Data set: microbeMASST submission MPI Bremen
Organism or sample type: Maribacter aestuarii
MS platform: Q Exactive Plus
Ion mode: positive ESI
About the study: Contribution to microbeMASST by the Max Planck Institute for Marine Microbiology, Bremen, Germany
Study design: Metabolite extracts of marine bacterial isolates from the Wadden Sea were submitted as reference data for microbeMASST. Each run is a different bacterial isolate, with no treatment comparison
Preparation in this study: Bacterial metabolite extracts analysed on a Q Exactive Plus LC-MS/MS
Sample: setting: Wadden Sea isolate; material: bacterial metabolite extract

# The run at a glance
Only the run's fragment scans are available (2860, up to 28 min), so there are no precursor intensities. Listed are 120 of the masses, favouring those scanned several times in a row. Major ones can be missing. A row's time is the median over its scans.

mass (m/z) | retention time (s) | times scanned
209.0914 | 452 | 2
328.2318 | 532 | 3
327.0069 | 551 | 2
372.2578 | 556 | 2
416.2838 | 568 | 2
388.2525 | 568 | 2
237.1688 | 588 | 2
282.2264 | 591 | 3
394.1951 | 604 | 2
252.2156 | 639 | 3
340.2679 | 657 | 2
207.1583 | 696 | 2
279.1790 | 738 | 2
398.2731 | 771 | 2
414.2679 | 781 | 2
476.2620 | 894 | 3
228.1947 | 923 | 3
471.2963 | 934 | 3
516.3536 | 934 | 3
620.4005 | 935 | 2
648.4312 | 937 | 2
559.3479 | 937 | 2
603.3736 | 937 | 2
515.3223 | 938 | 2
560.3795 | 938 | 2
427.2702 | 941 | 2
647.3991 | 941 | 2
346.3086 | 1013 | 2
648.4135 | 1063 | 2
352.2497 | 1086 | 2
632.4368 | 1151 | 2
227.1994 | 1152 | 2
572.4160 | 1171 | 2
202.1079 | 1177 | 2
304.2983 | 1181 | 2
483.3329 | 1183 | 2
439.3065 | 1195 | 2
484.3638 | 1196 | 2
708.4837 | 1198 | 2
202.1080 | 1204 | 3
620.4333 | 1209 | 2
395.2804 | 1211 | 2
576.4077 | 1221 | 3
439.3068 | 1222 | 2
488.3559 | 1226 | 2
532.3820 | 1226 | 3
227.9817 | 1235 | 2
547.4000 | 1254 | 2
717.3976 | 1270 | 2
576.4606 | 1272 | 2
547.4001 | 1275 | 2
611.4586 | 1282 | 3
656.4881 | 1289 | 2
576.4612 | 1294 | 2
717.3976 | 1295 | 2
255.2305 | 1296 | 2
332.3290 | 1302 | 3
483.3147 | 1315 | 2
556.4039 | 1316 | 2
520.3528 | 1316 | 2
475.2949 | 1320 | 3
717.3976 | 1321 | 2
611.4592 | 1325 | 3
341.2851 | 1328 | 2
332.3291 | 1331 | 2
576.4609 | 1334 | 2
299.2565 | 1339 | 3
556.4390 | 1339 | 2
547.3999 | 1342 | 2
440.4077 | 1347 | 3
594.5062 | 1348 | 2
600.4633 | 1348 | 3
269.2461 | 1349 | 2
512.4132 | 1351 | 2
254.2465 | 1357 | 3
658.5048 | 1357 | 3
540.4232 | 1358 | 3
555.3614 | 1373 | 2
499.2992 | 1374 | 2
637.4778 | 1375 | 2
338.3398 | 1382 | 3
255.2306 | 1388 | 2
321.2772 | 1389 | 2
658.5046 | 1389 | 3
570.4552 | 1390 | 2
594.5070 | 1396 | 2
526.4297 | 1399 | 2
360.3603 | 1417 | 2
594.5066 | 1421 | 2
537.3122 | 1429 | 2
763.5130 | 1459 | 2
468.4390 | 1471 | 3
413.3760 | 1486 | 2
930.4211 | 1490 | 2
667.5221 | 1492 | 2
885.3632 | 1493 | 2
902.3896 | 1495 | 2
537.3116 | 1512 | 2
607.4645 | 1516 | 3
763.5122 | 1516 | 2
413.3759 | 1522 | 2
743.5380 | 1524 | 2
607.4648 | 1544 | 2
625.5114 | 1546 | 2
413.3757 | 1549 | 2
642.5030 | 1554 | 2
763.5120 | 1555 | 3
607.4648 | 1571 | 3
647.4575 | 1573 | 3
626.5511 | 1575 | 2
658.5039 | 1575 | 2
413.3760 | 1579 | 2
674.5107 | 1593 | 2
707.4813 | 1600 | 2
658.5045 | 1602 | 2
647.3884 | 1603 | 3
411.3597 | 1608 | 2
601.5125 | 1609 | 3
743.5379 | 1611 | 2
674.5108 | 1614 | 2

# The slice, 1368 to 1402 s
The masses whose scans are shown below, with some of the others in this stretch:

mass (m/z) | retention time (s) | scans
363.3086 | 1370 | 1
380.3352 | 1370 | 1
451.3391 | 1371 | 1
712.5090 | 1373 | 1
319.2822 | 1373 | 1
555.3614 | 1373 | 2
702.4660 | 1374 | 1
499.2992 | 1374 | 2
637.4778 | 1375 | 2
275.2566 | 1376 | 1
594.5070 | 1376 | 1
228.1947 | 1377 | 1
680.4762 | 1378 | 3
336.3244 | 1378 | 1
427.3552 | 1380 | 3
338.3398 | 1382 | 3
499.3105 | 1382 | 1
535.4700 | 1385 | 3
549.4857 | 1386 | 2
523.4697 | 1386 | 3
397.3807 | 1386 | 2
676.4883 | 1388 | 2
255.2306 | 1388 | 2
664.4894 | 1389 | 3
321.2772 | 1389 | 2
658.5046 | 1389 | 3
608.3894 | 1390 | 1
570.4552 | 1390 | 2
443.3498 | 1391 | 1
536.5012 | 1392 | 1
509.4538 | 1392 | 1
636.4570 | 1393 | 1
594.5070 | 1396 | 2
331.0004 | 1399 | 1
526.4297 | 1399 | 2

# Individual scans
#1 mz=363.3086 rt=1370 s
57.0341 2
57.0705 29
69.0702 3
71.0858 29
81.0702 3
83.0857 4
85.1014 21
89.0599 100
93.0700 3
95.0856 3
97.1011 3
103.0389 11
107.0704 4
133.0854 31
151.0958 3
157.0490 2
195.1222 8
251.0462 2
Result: [M+H]+ of C20H42O5. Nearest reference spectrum 3,6,9,12-Tetraoxatetracosan-1-ol, CCCCCCCCCCCCOCCOCCOCCOCCO; the fit is partial, so an isomer is as likely. The spectrum does not place double bonds or branches.
Annotated peaks:
57.0705 C4H9+
69.0702 C5H9+
71.0858 C5H11+
83.0857 C6H11+
85.1014 C6H13+
97.1011 C7H13+
107.0704 C4H11O3+
151.0958 C6H15O4+
195.1222 C8H19O5+ loss of C12H24

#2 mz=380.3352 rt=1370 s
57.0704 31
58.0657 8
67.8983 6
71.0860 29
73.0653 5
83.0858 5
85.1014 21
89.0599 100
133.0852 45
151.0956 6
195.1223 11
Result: Comes out with scan 1, and the two masses fit one molecule, C20H42O5, as [M+H]+ there and [M+NH4]+ here. [M+NH4]+ of C20H42O5; probably 3,6,9,12-Tetraoxatetracosan-1-ol, CCCCCCCCCCCCOCCOCCOCCOCCO or a near isomer. (p = 0.80). Likely class: Organooxygen compounds.
Annotated peaks:
57.0704 C4H9+
71.0860 C5H11+
73.0653 C4H9O+
83.0858 C6H11+
85.1014 C6H13+
151.0956 C6H15O4+
195.1223 C8H19O5+ loss of C12H27N

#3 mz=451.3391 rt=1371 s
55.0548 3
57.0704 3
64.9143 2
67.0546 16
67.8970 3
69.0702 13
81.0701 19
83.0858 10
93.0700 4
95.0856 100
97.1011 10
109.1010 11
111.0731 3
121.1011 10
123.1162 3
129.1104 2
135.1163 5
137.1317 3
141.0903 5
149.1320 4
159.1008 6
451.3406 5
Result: Ion formula C27H47O5+; adduct and structure open. (p = 0.96).
Annotated peaks:
67.0546 C5H7+
69.0702 C5H9+
81.0701 C6H9+
83.0858 C6H11+
95.0856 C7H11+
97.1011 C7H13+
109.1010 C8H13+
121.1011 C9H13+
135.1163 C10H15+
141.0903 C8H13O2+
149.1320 C11H17+
159.1008 C8H15O3+
451.3406 C27H47O5+ (precursor)

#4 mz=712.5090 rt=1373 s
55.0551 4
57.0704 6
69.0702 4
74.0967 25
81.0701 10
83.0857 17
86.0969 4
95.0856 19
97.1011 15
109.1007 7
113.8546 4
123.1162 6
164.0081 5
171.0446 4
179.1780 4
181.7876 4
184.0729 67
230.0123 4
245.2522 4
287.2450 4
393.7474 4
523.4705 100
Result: Level 4: C36H75NO10P+.
Annotated peaks:
55.0551 C4H7+
57.0704 C4H9+
69.0702 C5H9+
74.0967 C4H12N+
81.0701 C6H9+
83.0857 C6H11+
86.0969 C5H12N+
95.0856 C7H11+
97.1011 C7H13+
109.1007 C8H13+
184.0729 C5H15NO4P+
523.4705 C33H63O4+

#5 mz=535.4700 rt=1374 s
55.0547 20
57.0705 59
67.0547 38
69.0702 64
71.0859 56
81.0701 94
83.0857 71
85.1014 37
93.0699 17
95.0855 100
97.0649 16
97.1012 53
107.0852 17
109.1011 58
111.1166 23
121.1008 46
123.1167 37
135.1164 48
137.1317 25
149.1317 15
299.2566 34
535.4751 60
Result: Tentative formulas, best first: C34H63O4+ 0.82. Assuming C34H63O4+: fragment formulas: 149.1317 C11H17+, 137.1317 C10H17+, 135.1164 C10H15+, 121.1008 C9H13+, 111.1166 C8H15+, 109.1011 C8H13+, 107.0852 C8H11+, 97.1012 C7H13+, 97.0649 C6H9O+, 95.0855 C7H11+, 93.0699 C7H9+, 85.1014 C6H13+, 83.0857 C6H11+, 81.0701 C6H9+, 71.0859 C5H11+, 69.0702 C5H9+, 67.0547 C5H7+, 57.0705 C4H9+, 55.0547 C4H7+. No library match.

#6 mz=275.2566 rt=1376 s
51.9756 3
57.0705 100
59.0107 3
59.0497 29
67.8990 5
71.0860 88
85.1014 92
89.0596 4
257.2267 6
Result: Likely formula C16H34O3 ([M+H]+, ion C16H35O3+). (p = 0.96).
Structure candidates for C16H34O3 [M+H]+, most likely first:
11% 1-(1-decoxypropan-2-yloxy)propan-2-ol, CCCCCCCCCCOCC(C)OCC(C)O
8% CC(C)CCCC(C)CCOCC(C)OCC(C)O (in silico)
81% none of these
Annotated peaks:
57.0705 C4H9+
59.0497 C3H7O+
71.0860 C5H11+
85.1014 C6H13+ loss of C10H22O3

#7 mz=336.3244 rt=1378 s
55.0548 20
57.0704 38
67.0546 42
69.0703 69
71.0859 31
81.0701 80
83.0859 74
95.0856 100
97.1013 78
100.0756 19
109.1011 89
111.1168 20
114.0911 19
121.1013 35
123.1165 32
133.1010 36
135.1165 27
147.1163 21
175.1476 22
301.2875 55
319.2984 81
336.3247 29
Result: Likely formula C22H41NO ([M+H]+, ion C22H42NO+). (p = 0.92).
Annotated peaks:
55.0548 C4H7+
57.0704 C4H9+
67.0546 C5H7+
69.0703 C5H9+
71.0859 C5H11+
81.0701 C6H9+
83.0859 C6H11+
95.0856 C7H11+
97.1013 C7H13+
100.0756 C5H10NO+
109.1011 C8H13+
111.1168 C8H15+
114.0911 C6H12NO+
121.1013 C9H13+
133.1010 C10H13+
135.1165 C10H15+
147.1163 C11H15+
175.1476 C13H19+
319.2984 C22H39O+ loss of NH3
336.3247 C22H42NO+ (precursor)

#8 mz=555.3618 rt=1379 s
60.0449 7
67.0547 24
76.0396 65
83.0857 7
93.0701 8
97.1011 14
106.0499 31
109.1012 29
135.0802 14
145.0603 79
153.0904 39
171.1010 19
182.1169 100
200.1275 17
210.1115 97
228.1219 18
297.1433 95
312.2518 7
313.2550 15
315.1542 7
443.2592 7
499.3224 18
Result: Likely formula C29H50N2O8 ([M+H]+, ion C29H51N2O8+). (p = 0.83).
Annotated peaks:
60.0449 C2H6NO+
67.0547 C5H7+
76.0396 C2H6NO2+
83.0857 C6H11+
93.0701 C7H9+
97.1011 C7H13+
106.0499 C3H8NO3+
109.1012 C8H13+
135.0802 C9H11O+
145.0603 C5H9N2O3+
153.0904 C9H13O2+
171.1010 C9H15O3+
182.1169 C10H16NO2+
200.1275 C10H18NO3+
210.1115 C11H16NO3+
228.1219 C11H18NO4+
297.1433 C14H21N2O5+
315.1542 C14H23N2O6+

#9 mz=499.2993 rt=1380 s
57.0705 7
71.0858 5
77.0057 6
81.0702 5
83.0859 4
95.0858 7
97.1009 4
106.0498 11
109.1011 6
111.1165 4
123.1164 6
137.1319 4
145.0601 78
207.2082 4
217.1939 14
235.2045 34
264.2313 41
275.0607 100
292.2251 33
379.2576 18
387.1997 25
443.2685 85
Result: Fragments with one fitting formula: 145.0601 C5H9N2O3+, 109.1011 C8H13+, 106.0498 C3H8NO3+, 95.0858 C7H11+, 71.0858 C5H11+. No confident formula. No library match.

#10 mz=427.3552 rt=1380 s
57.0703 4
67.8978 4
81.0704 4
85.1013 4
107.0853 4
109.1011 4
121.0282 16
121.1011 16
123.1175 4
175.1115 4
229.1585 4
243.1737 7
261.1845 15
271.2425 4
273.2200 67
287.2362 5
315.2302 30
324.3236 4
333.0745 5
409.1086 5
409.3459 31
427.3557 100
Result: Ion formula C29H47O2+; adduct and structure open. (p = 0.99).
Annotated peaks:
57.0703 C4H9+
81.0704 C6H9+
85.1013 C6H13+
107.0853 C8H11+
109.1011 C8H13+
121.0282 C7H5O2+
121.1011 C9H13+
175.1115 C12H15O+
229.1585 C16H21O+ loss of C13H26O
243.1737 C17H23O+ loss of C12H24O
261.1845 C17H25O2+ loss of C12H22
271.2425 C20H31+ loss of C9H16O2
273.2200 C19H29O+ loss of C10H18O
287.2362 C20H31O+ loss of C9H16O
409.3459 C29H45O+ loss of H2O
427.3557 C29H47O2+ (precursor)

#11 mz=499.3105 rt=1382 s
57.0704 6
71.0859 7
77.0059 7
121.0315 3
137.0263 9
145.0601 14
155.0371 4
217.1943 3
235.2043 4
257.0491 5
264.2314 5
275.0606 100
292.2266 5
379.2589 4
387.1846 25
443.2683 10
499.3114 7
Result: Fragments with one fitting formula: 145.0601 C5H9N2O3+, 71.0859 C5H11+. No confident formula. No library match.

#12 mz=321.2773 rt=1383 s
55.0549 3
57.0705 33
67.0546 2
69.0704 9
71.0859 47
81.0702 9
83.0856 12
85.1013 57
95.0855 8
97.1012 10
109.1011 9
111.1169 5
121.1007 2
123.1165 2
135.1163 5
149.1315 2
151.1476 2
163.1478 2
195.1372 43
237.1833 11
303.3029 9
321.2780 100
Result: Likely formula C21H36O2 ([M+H]+, ion C21H37O2+). (p = 0.74).
Structure candidates for C21H36O2 [M+H]+, most likely first:
21% Zobelliphol, CC(C)CCCCCCc1c(O)cc(CCCC(C)C)cc1O
79% none of these
Annotated peaks:
55.0549 C4H7+
57.0705 C4H9+
69.0704 C5H9+
71.0859 C5H11+
81.0702 C6H9+
83.0856 C6H11+
85.1013 C6H13+
95.0855 C7H11+
97.1012 C7H13+
109.1011 C8H13+
111.1169 C8H15+
121.1007 C9H13+
135.1163 C10H15+ loss of C11H22O2
195.1372 C12H19O2+ loss of C9H18
321.2780 C21H37O2+ (precursor)

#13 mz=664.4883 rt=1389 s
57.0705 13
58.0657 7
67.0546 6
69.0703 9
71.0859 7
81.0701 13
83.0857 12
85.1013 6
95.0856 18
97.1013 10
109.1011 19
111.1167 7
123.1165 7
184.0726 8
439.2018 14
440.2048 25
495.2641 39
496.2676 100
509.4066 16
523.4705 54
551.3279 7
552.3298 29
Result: Ion formula C35H71NO8P+; adduct and structure open. Much of the strong signal is not assigned to this ion.

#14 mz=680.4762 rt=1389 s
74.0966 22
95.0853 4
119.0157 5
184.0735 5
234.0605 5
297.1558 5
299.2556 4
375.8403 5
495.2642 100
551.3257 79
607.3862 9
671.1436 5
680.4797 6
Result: Best ion formula, uncertain: C42H67NO4P+. (p = 0.64). Likely class: Organic phosphoric acids and derivatives.
Annotated peaks:
95.0853 C7H11+
184.0735 C5H15NO4P+
495.2642 C30H40O4P+ loss of C12H27N
680.4797 C42H67NO4P+ (precursor)

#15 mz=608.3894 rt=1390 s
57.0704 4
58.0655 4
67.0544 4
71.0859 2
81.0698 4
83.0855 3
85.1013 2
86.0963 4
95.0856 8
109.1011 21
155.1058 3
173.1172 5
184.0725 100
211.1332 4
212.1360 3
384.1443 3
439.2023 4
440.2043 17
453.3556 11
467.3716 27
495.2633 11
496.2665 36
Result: Ion formula C30H59NO9P+; adduct and structure open. (p = 0.93). Likely class: Glycerophospholipids.
Annotated peaks:
57.0704 C4H9+
81.0698 C6H9+
95.0856 C7H11+
109.1011 C8H13+
173.1172 C9H17O3+
184.0725 C5H15NO4P+
440.2043 C18H35NO9P+ loss of C12H24
453.3556 C27H49O5+ loss of C3H10NO4P
467.3716 C28H51O5+ loss of C2H8NO4P
496.2665 C22H43NO9P+ loss of C8H16

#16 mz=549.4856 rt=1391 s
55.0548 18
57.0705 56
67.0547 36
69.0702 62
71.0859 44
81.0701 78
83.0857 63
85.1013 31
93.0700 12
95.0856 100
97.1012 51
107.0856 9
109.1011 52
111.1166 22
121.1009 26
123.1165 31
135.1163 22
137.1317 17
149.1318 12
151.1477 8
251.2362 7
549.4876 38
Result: Ion formula C35H65O4+; adduct and structure open. (p = 1.00). Likely class: Glycerolipids.
Annotated peaks:
55.0548 C4H7+
57.0705 C4H9+
67.0547 C5H7+
69.0702 C5H9+
71.0859 C5H11+
81.0701 C6H9+
83.0857 C6H11+
85.1013 C6H13+
93.0700 C7H9+
95.0856 C7H11+
97.1012 C7H13+
107.0856 C8H11+
109.1011 C8H13+
111.1166 C8H15+
121.1009 C9H13+
135.1163 C10H15+
137.1317 C10H17+
149.1318 C11H17+
151.1477 C11H19+
251.2362 C17H31O+
549.4876 C35H65O4+ (precursor)

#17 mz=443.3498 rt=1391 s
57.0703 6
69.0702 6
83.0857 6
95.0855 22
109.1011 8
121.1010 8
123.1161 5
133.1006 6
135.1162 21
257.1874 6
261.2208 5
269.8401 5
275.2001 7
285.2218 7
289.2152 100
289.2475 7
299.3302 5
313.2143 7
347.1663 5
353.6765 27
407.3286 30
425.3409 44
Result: Neutral losses: H2O to 425.3409. Fragments with one fitting formula: 135.1162 C10H15+, 133.1006 C10H13+, 121.1010 C9H13+, 109.1011 C8H13+, 95.0855 C7H11+, 83.0857 C6H11+, 69.0702 C5H9+, 57.0703 C4H9+. No confident formula. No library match.

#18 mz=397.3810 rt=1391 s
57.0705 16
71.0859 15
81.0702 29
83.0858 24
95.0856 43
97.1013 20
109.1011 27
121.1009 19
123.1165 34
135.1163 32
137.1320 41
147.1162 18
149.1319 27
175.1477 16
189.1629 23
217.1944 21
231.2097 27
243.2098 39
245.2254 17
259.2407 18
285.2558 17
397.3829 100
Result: Ion formula C29H49+; adduct and structure open. (p = 0.99).
Annotated peaks:
57.0705 C4H9+
71.0859 C5H11+
81.0702 C6H9+
83.0858 C6H11+
95.0856 C7H11+
97.1013 C7H13+
109.1011 C8H13+
121.1009 C9H13+
135.1163 C10H15+
137.1320 C10H17+
147.1162 C11H15+
149.1319 C11H17+
175.1477 C13H19+
189.1629 C14H21+
217.1944 C16H25+ loss of C13H24
231.2097 C17H27+ loss of C12H22
243.2098 C18H27+ loss of C11H22
245.2254 C18H29+ loss of C11H20
397.3829 C29H49+ (precursor)

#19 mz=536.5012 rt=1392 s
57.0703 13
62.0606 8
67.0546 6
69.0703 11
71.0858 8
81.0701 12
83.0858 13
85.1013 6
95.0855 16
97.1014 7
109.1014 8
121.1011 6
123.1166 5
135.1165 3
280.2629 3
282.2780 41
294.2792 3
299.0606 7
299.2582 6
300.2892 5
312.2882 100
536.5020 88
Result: Best ion formula, uncertain: C34H66NO3+. This ion alone may not settle the call. (p = 0.84).
Annotated peaks:
57.0703 C4H9+
62.0606 C2H8NO+
67.0546 C5H7+
69.0703 C5H9+
71.0858 C5H11+
81.0701 C6H9+
83.0858 C6H11+
85.1013 C6H13+
95.0855 C7H11+
97.1014 C7H13+
109.1014 C8H13+
121.1011 C9H13+
282.2780 C18H36NO+
299.2582 C18H35O3+
300.2892 C18H38NO2+
536.5020 C34H66NO3+ (precursor)

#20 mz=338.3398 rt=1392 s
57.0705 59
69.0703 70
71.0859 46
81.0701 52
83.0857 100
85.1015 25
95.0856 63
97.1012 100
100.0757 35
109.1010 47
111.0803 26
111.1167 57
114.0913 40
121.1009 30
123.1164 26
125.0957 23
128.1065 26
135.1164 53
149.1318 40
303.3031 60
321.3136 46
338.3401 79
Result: Likely formula C22H43NO ([M+H]+, ion C22H44NO+). (p = 0.96). Likely class: Fatty Acyls.
Annotated peaks:
57.0705 C4H9+
69.0703 C5H9+
71.0859 C5H11+
81.0701 C6H9+
83.0857 C6H11+
85.1015 C6H13+
95.0856 C7H11+
97.1012 C7H13+
100.0757 C5H10NO+
109.1010 C8H13+
111.0803 C7H11O+
111.1167 C8H15+
114.0913 C6H12NO+
121.1009 C9H13+
125.0957 C8H13O+
128.1065 C7H14NO+
135.1164 C10H15+
149.1318 C11H17+
338.3401 C22H44NO+ (precursor)

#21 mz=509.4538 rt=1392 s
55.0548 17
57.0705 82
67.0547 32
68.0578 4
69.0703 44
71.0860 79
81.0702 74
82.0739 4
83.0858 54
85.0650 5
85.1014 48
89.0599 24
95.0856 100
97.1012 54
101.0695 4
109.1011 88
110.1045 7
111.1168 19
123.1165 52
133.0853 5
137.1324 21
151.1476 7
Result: Best ion formula, uncertain: C32H61O4+.
Annotated peaks:
55.0548 C4H7+
57.0705 C4H9+
67.0547 C5H7+
69.0703 C5H9+
71.0860 C5H11+
81.0702 C6H9+
83.0858 C6H11+
85.0650 C5H9O+
85.1014 C6H13+
95.0856 C7H11+
97.1012 C7H13+
109.1011 C8H13+
111.1168 C8H15+
137.1324 C10H17+
151.1476 C11H19+

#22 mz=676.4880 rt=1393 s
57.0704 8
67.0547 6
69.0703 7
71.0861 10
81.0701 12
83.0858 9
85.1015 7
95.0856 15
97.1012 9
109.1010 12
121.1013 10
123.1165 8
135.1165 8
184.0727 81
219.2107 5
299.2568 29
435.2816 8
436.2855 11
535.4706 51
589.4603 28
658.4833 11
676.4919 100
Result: Ion formula C36H71NO8P+; adduct and structure open. (p = 1.00). Likely class: Glycerophospholipids.
Annotated peaks:
57.0704 C4H9+
67.0547 C5H7+
69.0703 C5H9+
71.0861 C5H11+
81.0701 C6H9+
83.0858 C6H11+
85.1015 C6H13+
95.0856 C7H11+
97.1012 C7H13+
109.1010 C8H13+
121.1013 C9H13+
135.1165 C10H15+
184.0727 C5H15NO4P+
219.2107 C16H27+
299.2568 C18H35O3+
535.4706 C34H63O4+ loss of C2H8NO4P
589.4603 C33H66O6P+ loss of C3H5NO2
676.4919 C36H71NO8P+ (precursor)

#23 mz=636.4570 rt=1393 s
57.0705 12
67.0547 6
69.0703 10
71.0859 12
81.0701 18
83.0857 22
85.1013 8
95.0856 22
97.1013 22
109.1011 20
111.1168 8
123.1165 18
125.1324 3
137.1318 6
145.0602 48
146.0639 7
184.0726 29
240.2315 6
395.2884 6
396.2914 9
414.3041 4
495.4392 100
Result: Ion formula C33H67NO8P+; adduct and structure open. (p = 1.00). Likely class: Glycerophospholipids.
Annotated peaks:
57.0705 C4H9+
67.0547 C5H7+
69.0703 C5H9+
71.0859 C5H11+
81.0701 C6H9+
83.0857 C6H11+
85.1013 C6H13+
95.0856 C7H11+
97.1013 C7H13+
109.1011 C8H13+
111.1168 C8H15+
137.1318 C10H17+
184.0726 C5H15NO4P+
240.2315 C15H30NO+
495.4392 C31H59O4+ loss of C2H8NO4P

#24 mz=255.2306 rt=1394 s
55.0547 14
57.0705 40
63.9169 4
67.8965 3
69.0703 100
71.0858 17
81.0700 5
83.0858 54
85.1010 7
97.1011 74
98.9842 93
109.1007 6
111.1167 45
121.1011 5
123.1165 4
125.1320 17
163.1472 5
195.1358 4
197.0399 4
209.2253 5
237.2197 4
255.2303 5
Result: Ion formula C16H31O2+; adduct and structure open. (p = 1.00). Likely class: Fatty Acyls.
Annotated peaks:
55.0547 C4H7+
57.0705 C4H9+ loss of C12H22O2
69.0703 C5H9+ loss of C11H22O2
71.0858 C5H11+ loss of C11H20O2
81.0700 C6H9+ loss of C10H22O2
83.0858 C6H11+ loss of C10H20O2
85.1010 C6H13+ loss of C10H18O2
97.1011 C7H13+ loss of C9H18O2
109.1007 C8H13+ loss of C8H18O2
111.1167 C8H15+ loss of C8H16O2
121.1011 C9H13+
125.1320 C9H17+ loss of C7H14O2
209.2253 C15H29+ loss of CH2O2
255.2303 C16H31O2+ (precursor)

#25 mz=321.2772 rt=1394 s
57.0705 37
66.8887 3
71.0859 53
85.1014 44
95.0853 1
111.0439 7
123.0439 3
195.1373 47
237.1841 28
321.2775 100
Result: Likely formula C21H36O2 ([M+H]+, ion C21H37O2+). (p = 0.75).
Structure candidates for C21H36O2 [M+H]+, most likely first:
21% Zobelliphol, CC(C)CCCCCCc1c(O)cc(CCCC(C)C)cc1O
79% none of these
Annotated peaks:
57.0705 C4H9+
71.0859 C5H11+
85.1014 C6H13+
111.0439 C6H7O2+
123.0439 C7H7O2+ loss of C14H30
195.1373 C12H19O2+ loss of C9H18
237.1841 C15H25O2+ loss of C6H12
321.2775 C21H37O2+ (precursor)

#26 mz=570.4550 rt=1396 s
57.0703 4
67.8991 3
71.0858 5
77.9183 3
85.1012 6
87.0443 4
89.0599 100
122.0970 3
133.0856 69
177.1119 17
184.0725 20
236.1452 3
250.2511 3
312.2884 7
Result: Likely formula C29H60O9 ([M+NH4]+, ion C29H64NO9+). (p = 0.92). Likely class: Organooxygen compounds.
Structure candidates for C29H60O9 [M+NH4]+, most likely first:
26% CCCCCCCCCCCC(C)OCCOCCOCCOCCOCCOCCOCCOCCO
14% CCCCCCCCCCCCCOCCOCCOCCOCCOCCOCCOCCOCCO
4% CCCCCCCCCCC(CC)OCCOCCOCCOCCOCCOCCOCCOCCO (in silico)
3% CCCCCCC(CCCCCC)OCCOCCOCCOCCOCCOCCOCCOCCO (in silico)
53% none of these
Annotated peaks:
71.0858 C5H11+
85.1012 C6H13+
89.0599 C4H9O2+
133.0856 C6H13O3+
177.1119 C8H17O4+
312.2884 C19H38NO2+

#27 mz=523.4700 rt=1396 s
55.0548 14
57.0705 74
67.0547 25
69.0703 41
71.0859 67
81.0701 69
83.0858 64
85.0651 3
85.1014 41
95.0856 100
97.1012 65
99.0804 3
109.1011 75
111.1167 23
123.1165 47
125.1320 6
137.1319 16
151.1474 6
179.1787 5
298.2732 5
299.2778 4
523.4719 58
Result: Likely formula C33H64O5 ([M+H-H2O]+, ion C33H63O4+). (p = 0.94). Likely class: Glycerolipids.
Annotated peaks:
55.0548 C4H7+
57.0705 C4H9+
67.0547 C5H7+
69.0703 C5H9+
71.0859 C5H11+
81.0701 C6H9+
83.0858 C6H11+
85.1014 C6H13+
95.0856 C7H11+
97.1012 C7H13+
109.1011 C8H13+
111.1167 C8H15+
125.1320 C9H17+
137.1319 C10H17+
151.1474 C11H19+
179.1787 C13H23+
523.4719 C33H63O4+ (precursor)

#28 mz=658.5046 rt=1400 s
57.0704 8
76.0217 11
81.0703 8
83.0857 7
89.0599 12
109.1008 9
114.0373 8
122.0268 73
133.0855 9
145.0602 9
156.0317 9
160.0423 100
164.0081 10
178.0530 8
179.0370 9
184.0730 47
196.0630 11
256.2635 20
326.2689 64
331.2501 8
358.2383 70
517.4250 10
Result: Fragments with one fitting formula: 145.0602 C5H9N2O3+, 133.0855 C6H13O3+, 109.1008 C8H13+, 89.0599 C4H9O2+, 83.0857 C6H11+, 81.0703 C6H9+. Tentative formulas, best first: C37H72NO6S+ 0.34. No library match.

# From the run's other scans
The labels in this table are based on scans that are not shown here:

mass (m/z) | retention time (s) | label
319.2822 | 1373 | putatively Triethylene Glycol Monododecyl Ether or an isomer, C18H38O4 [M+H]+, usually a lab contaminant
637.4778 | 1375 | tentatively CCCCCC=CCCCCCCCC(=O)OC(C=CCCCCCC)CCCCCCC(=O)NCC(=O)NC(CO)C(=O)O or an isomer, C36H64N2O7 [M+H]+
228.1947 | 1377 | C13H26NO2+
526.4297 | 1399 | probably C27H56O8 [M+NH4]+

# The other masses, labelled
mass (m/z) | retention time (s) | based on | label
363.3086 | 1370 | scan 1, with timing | probably [M+H]+ of the molecule that gives 380.3352 (likely 3,6,9,12-Tetraoxatetracosan-1-ol or an isomer), usually a lab contaminant
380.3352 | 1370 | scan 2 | likely 3,6,9,12-Tetraoxatetracosan-1-ol or an isomer, C20H42O5 [M+NH4]+, usually a lab contaminant
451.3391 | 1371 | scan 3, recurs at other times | C27H47O5+ (perhaps background, or a peak's tail)
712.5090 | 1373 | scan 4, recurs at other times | C36H75NO10P+ (perhaps background, or a peak's tail)
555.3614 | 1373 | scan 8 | probably C29H50N2O8 [M+H]+
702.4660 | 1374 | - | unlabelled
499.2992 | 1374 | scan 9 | unlabelled
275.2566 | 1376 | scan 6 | probably C16H34O3 [M+H]+, in a PEG-type series, so probably a contaminant
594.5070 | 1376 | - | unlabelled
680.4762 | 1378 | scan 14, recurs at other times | tentatively C42H67NO4P+ (perhaps background, or a peak's tail)
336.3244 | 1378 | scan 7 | probably C22H41NO [M+H]+
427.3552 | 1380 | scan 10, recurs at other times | C29H47O2+ (perhaps background, or a peak's tail)
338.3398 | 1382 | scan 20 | probably C22H43NO [M+H]+
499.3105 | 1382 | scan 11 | unlabelled
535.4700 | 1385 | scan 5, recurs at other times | unlabelled (perhaps background, or a peak's tail)
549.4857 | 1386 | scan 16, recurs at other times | C35H65O4+ (perhaps background, or a peak's tail)
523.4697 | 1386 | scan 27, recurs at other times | probably C33H64O5 [M+H-H2O]+ (perhaps background, or a peak's tail)
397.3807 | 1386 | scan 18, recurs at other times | C29H49+ (perhaps background, or a peak's tail)
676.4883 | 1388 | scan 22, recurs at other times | C36H71NO8P+ (perhaps background, or a peak's tail)
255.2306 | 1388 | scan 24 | C16H31O2+
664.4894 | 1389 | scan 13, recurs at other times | probably C35H71NO8P+ (the spectrum may be mixed) (perhaps background, or a peak's tail)
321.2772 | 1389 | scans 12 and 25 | probably C21H36O2 [M+H]+
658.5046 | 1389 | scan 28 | unlabelled
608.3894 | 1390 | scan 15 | C30H59NO9P+
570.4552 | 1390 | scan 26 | probably C29H60O9 [M+NH4]+
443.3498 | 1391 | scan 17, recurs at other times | unlabelled (perhaps background, or a peak's tail)
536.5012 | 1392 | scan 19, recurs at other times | tentatively C34H66NO3+ (perhaps background, or a peak's tail)
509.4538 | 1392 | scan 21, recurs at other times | tentatively C32H61O4+ (perhaps background, or a peak's tail)
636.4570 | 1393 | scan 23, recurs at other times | C33H67NO8P+ (perhaps background, or a peak's tail)
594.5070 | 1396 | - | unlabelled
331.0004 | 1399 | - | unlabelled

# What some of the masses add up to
- At 1370 s, 2 masses probably come from one molecule, likely 3,6,9,12-Tetraoxatetracosan-1-ol or an isomer (C20H42O5), usually a lab contaminant: 380.3352 [M+NH4]+ and 363.3086 [M+H]+.